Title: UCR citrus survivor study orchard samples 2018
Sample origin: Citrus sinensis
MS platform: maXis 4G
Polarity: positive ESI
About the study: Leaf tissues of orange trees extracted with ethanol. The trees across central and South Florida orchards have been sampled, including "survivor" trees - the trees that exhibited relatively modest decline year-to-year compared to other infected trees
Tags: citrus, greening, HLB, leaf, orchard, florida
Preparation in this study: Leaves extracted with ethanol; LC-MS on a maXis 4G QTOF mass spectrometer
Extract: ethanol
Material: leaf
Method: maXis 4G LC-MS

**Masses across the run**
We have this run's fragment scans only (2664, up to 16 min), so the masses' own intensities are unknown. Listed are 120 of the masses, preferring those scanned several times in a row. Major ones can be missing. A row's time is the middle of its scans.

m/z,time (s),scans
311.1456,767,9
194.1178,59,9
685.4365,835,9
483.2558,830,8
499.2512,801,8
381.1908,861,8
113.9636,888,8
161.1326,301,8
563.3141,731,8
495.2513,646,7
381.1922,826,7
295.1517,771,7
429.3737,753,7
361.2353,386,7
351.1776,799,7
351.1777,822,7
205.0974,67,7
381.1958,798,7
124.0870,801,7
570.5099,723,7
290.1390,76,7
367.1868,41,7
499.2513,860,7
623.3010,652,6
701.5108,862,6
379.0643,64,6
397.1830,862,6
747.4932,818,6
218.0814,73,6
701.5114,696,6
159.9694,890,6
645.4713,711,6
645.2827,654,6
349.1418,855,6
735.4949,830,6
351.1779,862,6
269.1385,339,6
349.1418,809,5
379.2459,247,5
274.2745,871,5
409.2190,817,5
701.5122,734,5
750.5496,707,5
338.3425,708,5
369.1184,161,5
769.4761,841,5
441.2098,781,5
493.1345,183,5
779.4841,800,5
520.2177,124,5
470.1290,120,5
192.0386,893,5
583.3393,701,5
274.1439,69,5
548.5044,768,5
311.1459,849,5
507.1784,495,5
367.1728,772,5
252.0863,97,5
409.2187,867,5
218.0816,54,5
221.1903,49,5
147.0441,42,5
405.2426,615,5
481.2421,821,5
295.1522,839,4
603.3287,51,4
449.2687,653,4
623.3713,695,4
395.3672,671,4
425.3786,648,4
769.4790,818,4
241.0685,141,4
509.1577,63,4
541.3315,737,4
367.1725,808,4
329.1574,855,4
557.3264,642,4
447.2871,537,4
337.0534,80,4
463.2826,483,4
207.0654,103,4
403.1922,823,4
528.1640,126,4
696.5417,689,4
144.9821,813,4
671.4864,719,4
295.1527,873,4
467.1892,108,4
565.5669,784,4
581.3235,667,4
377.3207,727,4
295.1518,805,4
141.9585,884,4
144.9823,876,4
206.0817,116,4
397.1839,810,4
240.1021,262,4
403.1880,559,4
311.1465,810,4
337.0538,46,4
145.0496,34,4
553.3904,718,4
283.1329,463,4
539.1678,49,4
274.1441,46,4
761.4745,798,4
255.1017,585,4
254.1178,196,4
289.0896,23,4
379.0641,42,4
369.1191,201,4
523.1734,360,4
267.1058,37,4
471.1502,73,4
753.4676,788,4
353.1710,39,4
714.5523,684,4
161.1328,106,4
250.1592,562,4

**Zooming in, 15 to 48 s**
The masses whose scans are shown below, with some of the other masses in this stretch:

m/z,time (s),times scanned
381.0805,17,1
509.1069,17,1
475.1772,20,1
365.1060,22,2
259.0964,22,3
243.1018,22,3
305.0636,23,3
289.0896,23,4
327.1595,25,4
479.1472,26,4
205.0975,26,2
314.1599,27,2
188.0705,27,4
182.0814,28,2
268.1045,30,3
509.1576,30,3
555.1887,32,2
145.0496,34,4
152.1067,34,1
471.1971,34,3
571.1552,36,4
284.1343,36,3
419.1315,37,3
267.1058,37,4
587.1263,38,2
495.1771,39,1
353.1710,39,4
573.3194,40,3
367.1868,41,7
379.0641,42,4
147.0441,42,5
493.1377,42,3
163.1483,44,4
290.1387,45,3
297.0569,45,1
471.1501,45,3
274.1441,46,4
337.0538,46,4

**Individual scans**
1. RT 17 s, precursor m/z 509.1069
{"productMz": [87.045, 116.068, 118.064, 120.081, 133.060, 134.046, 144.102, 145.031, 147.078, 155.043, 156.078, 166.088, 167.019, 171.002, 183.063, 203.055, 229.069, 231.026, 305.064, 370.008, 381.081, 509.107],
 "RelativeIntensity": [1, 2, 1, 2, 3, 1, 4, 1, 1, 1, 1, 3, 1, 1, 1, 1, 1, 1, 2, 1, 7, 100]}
Fragments with one fitting formula: 144.102 C7H14NO2+, 134.046 C5H4N5+. No formula scored well. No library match.

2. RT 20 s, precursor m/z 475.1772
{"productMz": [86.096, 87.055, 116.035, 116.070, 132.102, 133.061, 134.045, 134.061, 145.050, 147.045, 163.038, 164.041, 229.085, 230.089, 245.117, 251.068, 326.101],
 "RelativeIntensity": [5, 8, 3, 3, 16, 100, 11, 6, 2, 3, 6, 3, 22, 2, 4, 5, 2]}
Fragments with one fitting formula: 132.102 C6H14NO2+, 87.055 C3H7N2O+. No formula scored well. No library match.

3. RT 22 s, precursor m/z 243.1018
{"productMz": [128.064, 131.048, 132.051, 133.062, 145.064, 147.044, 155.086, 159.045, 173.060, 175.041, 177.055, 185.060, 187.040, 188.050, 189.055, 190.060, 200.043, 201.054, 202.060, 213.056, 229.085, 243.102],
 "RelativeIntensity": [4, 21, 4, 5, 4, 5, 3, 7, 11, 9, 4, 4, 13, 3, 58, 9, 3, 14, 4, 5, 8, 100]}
Ion formula C15H15O3+; adduct and structure open. (p = 1.00).
Peaks: 243.102 = C15H15O3+ (precursor); 229.085 = C14H13O3+ loss of CH2; 201.054 = C12H9O3+ loss of C3H6; 189.055 = C11H9O3+ loss of C4H6; 185.060 = C12H9O2+ loss of C3H6O; 177.055 = C10H9O3+ loss of C5H6; 173.060 = C11H9O2+ loss of C4H6O; 159.045 = C10H7O2+ loss of C5H8O; 155.086 = C12H11+ loss of C3H4O3; 147.044 = C9H7O2+ loss of C6H8O; 145.064 = C10H9O+ loss of C5H6O2; 131.048 = C9H7O+ loss of C6H8O2

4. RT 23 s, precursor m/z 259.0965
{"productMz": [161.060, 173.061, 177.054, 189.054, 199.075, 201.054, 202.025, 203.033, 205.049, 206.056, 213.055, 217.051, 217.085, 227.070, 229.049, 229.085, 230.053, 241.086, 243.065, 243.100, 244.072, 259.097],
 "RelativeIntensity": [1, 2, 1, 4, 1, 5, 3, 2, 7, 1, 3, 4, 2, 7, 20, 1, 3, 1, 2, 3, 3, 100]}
Ion formula C15H15O4+; adduct and structure open. (p = 1.00). Likely class: Coumarins and derivatives.
Peaks: 259.097 = C15H15O4+ (precursor); 244.072 = C14H12O4+•; 243.065 = C14H11O4+ loss of CH4; 241.086 = C15H13O3+ loss of H2O; 229.049 = C13H9O4+ loss of C2H6; 227.070 = C14H11O3+ loss of CH4O; 217.085 = C13H13O3+ loss of C2H2O; 213.055 = C13H9O3+ loss of C2H6O; 205.049 = C11H9O4+ loss of C4H6; 202.025 = C11H6O4+•; 201.054 = C12H9O3+ loss of C3H6O; 199.075 = C13H11O2+ loss of C2H4O2; 189.054 = C11H9O3+ loss of C4H6O; 177.054 = C10H9O3+ loss of C5H6O; 161.060 = C10H9O2+ loss of C5H6O2

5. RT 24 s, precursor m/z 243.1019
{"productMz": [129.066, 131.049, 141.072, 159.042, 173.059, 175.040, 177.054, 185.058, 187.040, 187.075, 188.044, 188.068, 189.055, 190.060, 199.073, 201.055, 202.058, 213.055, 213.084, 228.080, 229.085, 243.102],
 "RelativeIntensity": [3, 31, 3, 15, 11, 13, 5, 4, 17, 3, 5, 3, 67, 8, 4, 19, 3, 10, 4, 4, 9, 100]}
Ion formula C15H15O3+; adduct and structure open. (p = 1.00).
Peaks: 243.102 = C15H15O3+ (precursor); 229.085 = C14H13O3+ loss of CH2; 213.055 = C13H9O3+ loss of C2H6; 201.055 = C12H9O3+ loss of C3H6; 189.055 = C11H9O3+ loss of C4H6; 187.075 = C12H11O2+ loss of C3H4O; 187.040 = C11H7O3+ loss of C4H8; 177.054 = C10H9O3+ loss of C5H6; 173.059 = C11H9O2+ loss of C4H6O; 131.049 = C9H7O+ loss of C6H8O2

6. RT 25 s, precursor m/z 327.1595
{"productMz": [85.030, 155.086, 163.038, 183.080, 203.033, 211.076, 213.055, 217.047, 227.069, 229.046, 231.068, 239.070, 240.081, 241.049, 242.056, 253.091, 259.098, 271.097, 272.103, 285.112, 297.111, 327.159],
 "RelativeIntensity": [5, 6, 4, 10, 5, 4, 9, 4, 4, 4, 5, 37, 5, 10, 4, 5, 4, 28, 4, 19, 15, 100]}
Ion C20H23O4+, likely [M+H]+ of C20H22O4; structure open. (p = 0.96).
Peaks: 327.159 = C20H23O4+ (precursor); 285.112 = C17H17O4+ loss of C3H6; 272.103 = C16H16O4+•; 271.097 = C16H15O4+ loss of C4H8; 241.049 = C14H9O4+ loss of C6H14; 239.070 = C15H11O3+ loss of C5H12O; 213.055 = C13H9O3+ loss of C7H14O; 183.080 = C13H11O+ loss of C7H12O3; 155.086 = C12H11+ loss of C8H12O4
Candidates for C20H22O4 [M+H]+, with the chance of each: 0.29 Dentatin, C=CC(C)(C)c1c2c(c(OC)c3ccc(=O)oc13)C=CC(C)(C)O2; 0.17 C=CC(C)(C)c1c(OC)c2c(c3ccc(=O)oc13)OC(C)(C)C=C2; 0.54 other

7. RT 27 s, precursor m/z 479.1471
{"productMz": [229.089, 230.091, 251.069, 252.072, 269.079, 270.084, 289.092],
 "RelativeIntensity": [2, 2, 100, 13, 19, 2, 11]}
Ion formula C28H24NaO6+; adduct and structure open. (p = 0.99). Likely class: Coumarins and derivatives.
Peaks: 269.079 = C14H14NaO4+; 251.069 = C14H12NaO3+

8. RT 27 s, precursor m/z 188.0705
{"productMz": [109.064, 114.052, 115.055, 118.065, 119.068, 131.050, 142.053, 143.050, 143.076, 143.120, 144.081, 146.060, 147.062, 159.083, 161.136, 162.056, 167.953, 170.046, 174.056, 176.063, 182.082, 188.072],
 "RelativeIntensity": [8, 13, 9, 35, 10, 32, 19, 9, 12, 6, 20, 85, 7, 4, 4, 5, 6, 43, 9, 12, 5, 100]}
Ion formula C11H10NO2+; adduct and structure open. (p = 0.99).
Peaks: 188.072 = C11H10NO2+ (precursor); 174.056 = C10H8NO2+ loss of CH2; 146.060 = C9H8NO+ loss of C2H2O; 144.081 = C10H10N+ loss of CO2; 131.050 = C9H7O+ loss of C2H3NO; 118.065 = C8H8N+ loss of C3H2O2; 115.055 = C9H7+ loss of C2H3NO2

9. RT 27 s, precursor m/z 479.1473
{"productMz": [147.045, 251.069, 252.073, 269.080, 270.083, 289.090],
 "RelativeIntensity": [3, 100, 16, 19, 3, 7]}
Ion formula C28H24NaO6+; adduct and structure open. (p = 0.99).
Peaks: 269.080 = C16H13O4+; 251.069 = C14H12NaO3+

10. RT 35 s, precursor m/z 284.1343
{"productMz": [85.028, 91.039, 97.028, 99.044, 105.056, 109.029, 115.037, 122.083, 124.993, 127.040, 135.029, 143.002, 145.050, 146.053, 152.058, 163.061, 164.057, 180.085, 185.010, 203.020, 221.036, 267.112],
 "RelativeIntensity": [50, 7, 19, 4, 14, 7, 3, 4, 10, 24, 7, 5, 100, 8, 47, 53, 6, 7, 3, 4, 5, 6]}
Ion C10H22NO8+, likely [M+NH4]+ of C10H18O8; structure open. (p = 0.98).
Peaks: 163.061 = C6H11O5+ loss of C4H11NO3; 145.050 = C6H9O4+; 135.029 = C4H7O5+ loss of C6H15NO3; 127.040 = C6H7O3+; 109.029 = C6H5O2+; 99.044 = C5H7O2+; 97.028 = C5H5O2+; 91.039 = C3H7O3+ loss of C7H15NO5; 85.028 = C4H5O2+

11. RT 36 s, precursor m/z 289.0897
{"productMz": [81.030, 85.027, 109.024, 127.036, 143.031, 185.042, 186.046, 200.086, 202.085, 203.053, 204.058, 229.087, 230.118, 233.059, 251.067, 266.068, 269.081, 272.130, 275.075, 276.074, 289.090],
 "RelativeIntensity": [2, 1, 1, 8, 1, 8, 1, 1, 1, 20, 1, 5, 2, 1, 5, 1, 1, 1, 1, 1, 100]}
Ion C10H18NaO8+, likely [M+Na]+ of C10H18O8; structure open. (p = 0.98).
Peaks: 289.090 = C10H18NaO8+ (precursor); 203.053 = C6H12NaO6+ loss of C4H6O2; 185.042 = C6H10NaO5+ loss of C4H8O3; 127.036 = C4H8NaO3+ loss of C6H10O5; 81.030 = C3H6NaO+
Candidates for C10H18O8 [M+Na]+, with the chance of each: 0.50 CC(C)(OC1OC(CO)C(O)C(O)C1O)C(=O)O; 0.50 other

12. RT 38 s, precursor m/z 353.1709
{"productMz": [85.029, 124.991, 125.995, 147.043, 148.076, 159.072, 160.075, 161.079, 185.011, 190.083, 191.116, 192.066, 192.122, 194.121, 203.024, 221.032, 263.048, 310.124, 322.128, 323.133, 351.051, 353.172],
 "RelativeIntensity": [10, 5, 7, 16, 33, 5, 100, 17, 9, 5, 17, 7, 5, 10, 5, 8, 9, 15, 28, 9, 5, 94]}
Ion C17H25N2O6+, likely [M+H]+ of C17H24N2O6; structure open. (p = 0.96).
Peaks: 353.172 = C17H25N2O6+ (precursor); 322.128 = C16H20NO6+ loss of CH5N; 192.122 = C8H18NO4+ loss of C9H7NO2; 192.066 = C10H10NO3+ loss of C7H15NO3; 160.075 = C10H10NO+ loss of C7H15NO5; 148.076 = C9H10NO+; 147.043 = C9H7O2+; 85.029 = C4H5O2+
Candidates for C17H24N2O6 [M+H]+, with the chance of each: 0.48 CNCCc1c[nH]c2ccc(OC3OC(CO)C(O)C(O)C3O)cc12; 0.52 other

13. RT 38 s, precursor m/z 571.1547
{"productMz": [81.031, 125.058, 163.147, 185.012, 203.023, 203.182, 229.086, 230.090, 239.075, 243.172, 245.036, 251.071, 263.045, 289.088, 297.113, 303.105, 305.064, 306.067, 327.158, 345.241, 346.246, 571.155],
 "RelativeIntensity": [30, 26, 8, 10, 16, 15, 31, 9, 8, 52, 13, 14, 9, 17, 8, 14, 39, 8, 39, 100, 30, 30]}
No formula scored well. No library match.

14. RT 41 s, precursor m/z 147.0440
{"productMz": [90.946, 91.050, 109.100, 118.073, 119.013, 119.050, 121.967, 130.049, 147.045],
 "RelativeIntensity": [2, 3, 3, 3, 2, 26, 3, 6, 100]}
Ion formula C9H7O2+; adduct and structure open. (p = 1.00).
Peaks: 147.045 = C9H7O2+ (precursor); 119.050 = C8H7O+ loss of CO

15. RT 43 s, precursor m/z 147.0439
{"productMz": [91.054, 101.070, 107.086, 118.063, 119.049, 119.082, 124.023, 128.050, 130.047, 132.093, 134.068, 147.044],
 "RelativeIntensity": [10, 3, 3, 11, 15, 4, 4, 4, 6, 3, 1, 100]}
Ion formula C9H7O2+; adduct and structure open. This scan alone may not settle the call.

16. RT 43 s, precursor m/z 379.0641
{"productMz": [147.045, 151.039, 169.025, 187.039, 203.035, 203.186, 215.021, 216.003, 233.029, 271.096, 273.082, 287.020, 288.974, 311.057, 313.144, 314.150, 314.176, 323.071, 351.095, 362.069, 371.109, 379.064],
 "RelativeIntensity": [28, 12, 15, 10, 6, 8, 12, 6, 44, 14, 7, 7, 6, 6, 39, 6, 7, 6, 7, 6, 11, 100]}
Best ion formula, uncertain: C15H21Cl2N2O3S+. This scan alone may not settle the call.

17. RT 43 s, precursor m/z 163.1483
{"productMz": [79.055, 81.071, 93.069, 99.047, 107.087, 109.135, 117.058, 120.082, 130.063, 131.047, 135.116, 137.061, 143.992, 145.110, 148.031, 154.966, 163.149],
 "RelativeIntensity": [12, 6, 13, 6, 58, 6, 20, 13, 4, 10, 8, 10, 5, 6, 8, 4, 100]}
Neutral losses: C2H4 to 135.116. Fragments with one fitting formula: 135.116 C10H15+, 93.069 C7H9+. No formula scored well. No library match.

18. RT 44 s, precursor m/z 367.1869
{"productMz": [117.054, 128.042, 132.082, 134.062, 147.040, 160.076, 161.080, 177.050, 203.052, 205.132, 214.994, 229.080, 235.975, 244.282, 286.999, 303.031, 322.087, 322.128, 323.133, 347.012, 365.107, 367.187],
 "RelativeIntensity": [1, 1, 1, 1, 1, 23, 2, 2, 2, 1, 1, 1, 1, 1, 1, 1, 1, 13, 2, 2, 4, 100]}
Ion C18H27N2O6+, likely [M+H]+ of C18H26N2O6; structure open. This scan alone may not settle the call. (p = 0.74).
Peaks: 367.187 = C18H27N2O6+ (precursor); 322.128 = C16H20NO6+ loss of C2H7N; 177.050 = C5H9N2O5+ loss of C13H18O; 160.076 = C10H10NO+; 147.040 = C4H7N2O4+
Candidates for C18H26N2O6 [M+H]+, with the chance of each: 0.14 CN(C)CCc1c[nH]c2ccc(OC3OC(CO)C(O)C(O)C3O)cc12; 0.03 COc1ccc2c(c1)c(CN(C)C)cn2C1OC(CO)C(O)C(O)C1O (in silico); 0.03 CN(C)CCc1c[nH]c2cccc(OC3(CO)OC(CO)C(O)C3O)c12; 0.80 other

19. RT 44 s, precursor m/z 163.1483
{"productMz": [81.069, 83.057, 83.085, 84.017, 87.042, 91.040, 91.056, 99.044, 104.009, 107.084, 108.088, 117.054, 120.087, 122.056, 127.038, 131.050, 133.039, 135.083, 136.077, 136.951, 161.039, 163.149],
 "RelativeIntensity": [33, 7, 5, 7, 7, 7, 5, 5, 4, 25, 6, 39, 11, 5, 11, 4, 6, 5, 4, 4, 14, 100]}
Best ion formula, uncertain: C12H19+. This scan alone may not settle the call.

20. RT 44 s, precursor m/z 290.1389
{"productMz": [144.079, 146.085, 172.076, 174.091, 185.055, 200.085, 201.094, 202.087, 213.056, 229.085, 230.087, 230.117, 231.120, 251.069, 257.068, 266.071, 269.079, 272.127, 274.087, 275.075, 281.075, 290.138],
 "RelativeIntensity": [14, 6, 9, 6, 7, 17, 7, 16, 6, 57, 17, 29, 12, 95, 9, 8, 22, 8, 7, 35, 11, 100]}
Best ion formula, uncertain: C16H20NO4+. This scan alone may not settle the call.

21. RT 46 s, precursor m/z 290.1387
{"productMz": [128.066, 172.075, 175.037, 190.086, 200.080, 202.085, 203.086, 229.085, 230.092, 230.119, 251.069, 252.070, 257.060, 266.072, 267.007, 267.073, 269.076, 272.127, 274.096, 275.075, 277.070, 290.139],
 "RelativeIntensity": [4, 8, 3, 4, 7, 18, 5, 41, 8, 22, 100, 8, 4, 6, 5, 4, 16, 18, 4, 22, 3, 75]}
Best ion formula, uncertain: C16H20NO4+. This scan alone may not settle the call.

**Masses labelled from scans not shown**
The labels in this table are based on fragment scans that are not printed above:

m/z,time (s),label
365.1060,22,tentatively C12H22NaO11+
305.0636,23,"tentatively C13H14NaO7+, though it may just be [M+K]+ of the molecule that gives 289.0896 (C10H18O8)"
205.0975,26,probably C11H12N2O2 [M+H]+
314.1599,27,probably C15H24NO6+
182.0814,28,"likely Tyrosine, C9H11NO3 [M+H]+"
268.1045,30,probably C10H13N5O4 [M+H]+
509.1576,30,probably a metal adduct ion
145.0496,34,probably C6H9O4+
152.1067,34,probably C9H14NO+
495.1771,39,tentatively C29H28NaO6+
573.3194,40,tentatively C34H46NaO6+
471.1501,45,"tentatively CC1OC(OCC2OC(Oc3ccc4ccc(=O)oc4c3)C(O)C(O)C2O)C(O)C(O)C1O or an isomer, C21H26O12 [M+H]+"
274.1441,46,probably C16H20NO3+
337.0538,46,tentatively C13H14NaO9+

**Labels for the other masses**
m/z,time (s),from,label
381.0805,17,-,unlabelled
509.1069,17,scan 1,unlabelled
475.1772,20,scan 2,unlabelled
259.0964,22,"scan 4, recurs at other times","C15H15O4+ (perhaps background, or a peak's tail)"
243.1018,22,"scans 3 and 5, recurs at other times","C15H15O3+ (perhaps background, or a peak's tail)"
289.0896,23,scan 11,probably C10H18O8 [M+Na]+
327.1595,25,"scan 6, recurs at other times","probably C20H22O4 [M+H]+ (perhaps background, or a peak's tail)"
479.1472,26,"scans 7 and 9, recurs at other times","C28H24NaO6+ (perhaps background, or a peak's tail)"
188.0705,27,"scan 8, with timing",probably [M+H-NH3]+ of the molecule that gives 205.0975 (C11H12N2O2)
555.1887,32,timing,probably [2M+Na]+ of the molecule that gives 284.1343 (C10H18O8)
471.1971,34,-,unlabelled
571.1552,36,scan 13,unlabelled
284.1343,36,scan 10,probably C10H18O8 [M+NH4]+
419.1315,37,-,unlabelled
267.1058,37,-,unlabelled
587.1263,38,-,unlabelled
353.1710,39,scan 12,probably C17H24N2O6 [M+H]+
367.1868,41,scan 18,probably C18H26N2O6 [M+H]+
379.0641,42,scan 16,tentatively C15H21Cl2N2O3S+
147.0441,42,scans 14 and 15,C9H7O2+
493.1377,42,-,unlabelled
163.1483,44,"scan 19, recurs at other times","tentatively C12H19+ (perhaps background, or a peak's tail)"
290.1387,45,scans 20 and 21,tentatively C16H20NO4+
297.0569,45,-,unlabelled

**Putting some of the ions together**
- At 26 s, 2 masses probably come from one molecule, C11H12N2O2: 205.0975 [M+H]+ and 188.0705 [M+H-NH3]+.
- At 36 s, 2 masses probably come from one molecule, C10H18O8: 284.1343 [M+NH4]+ and 555.1887 [2M+Na]+.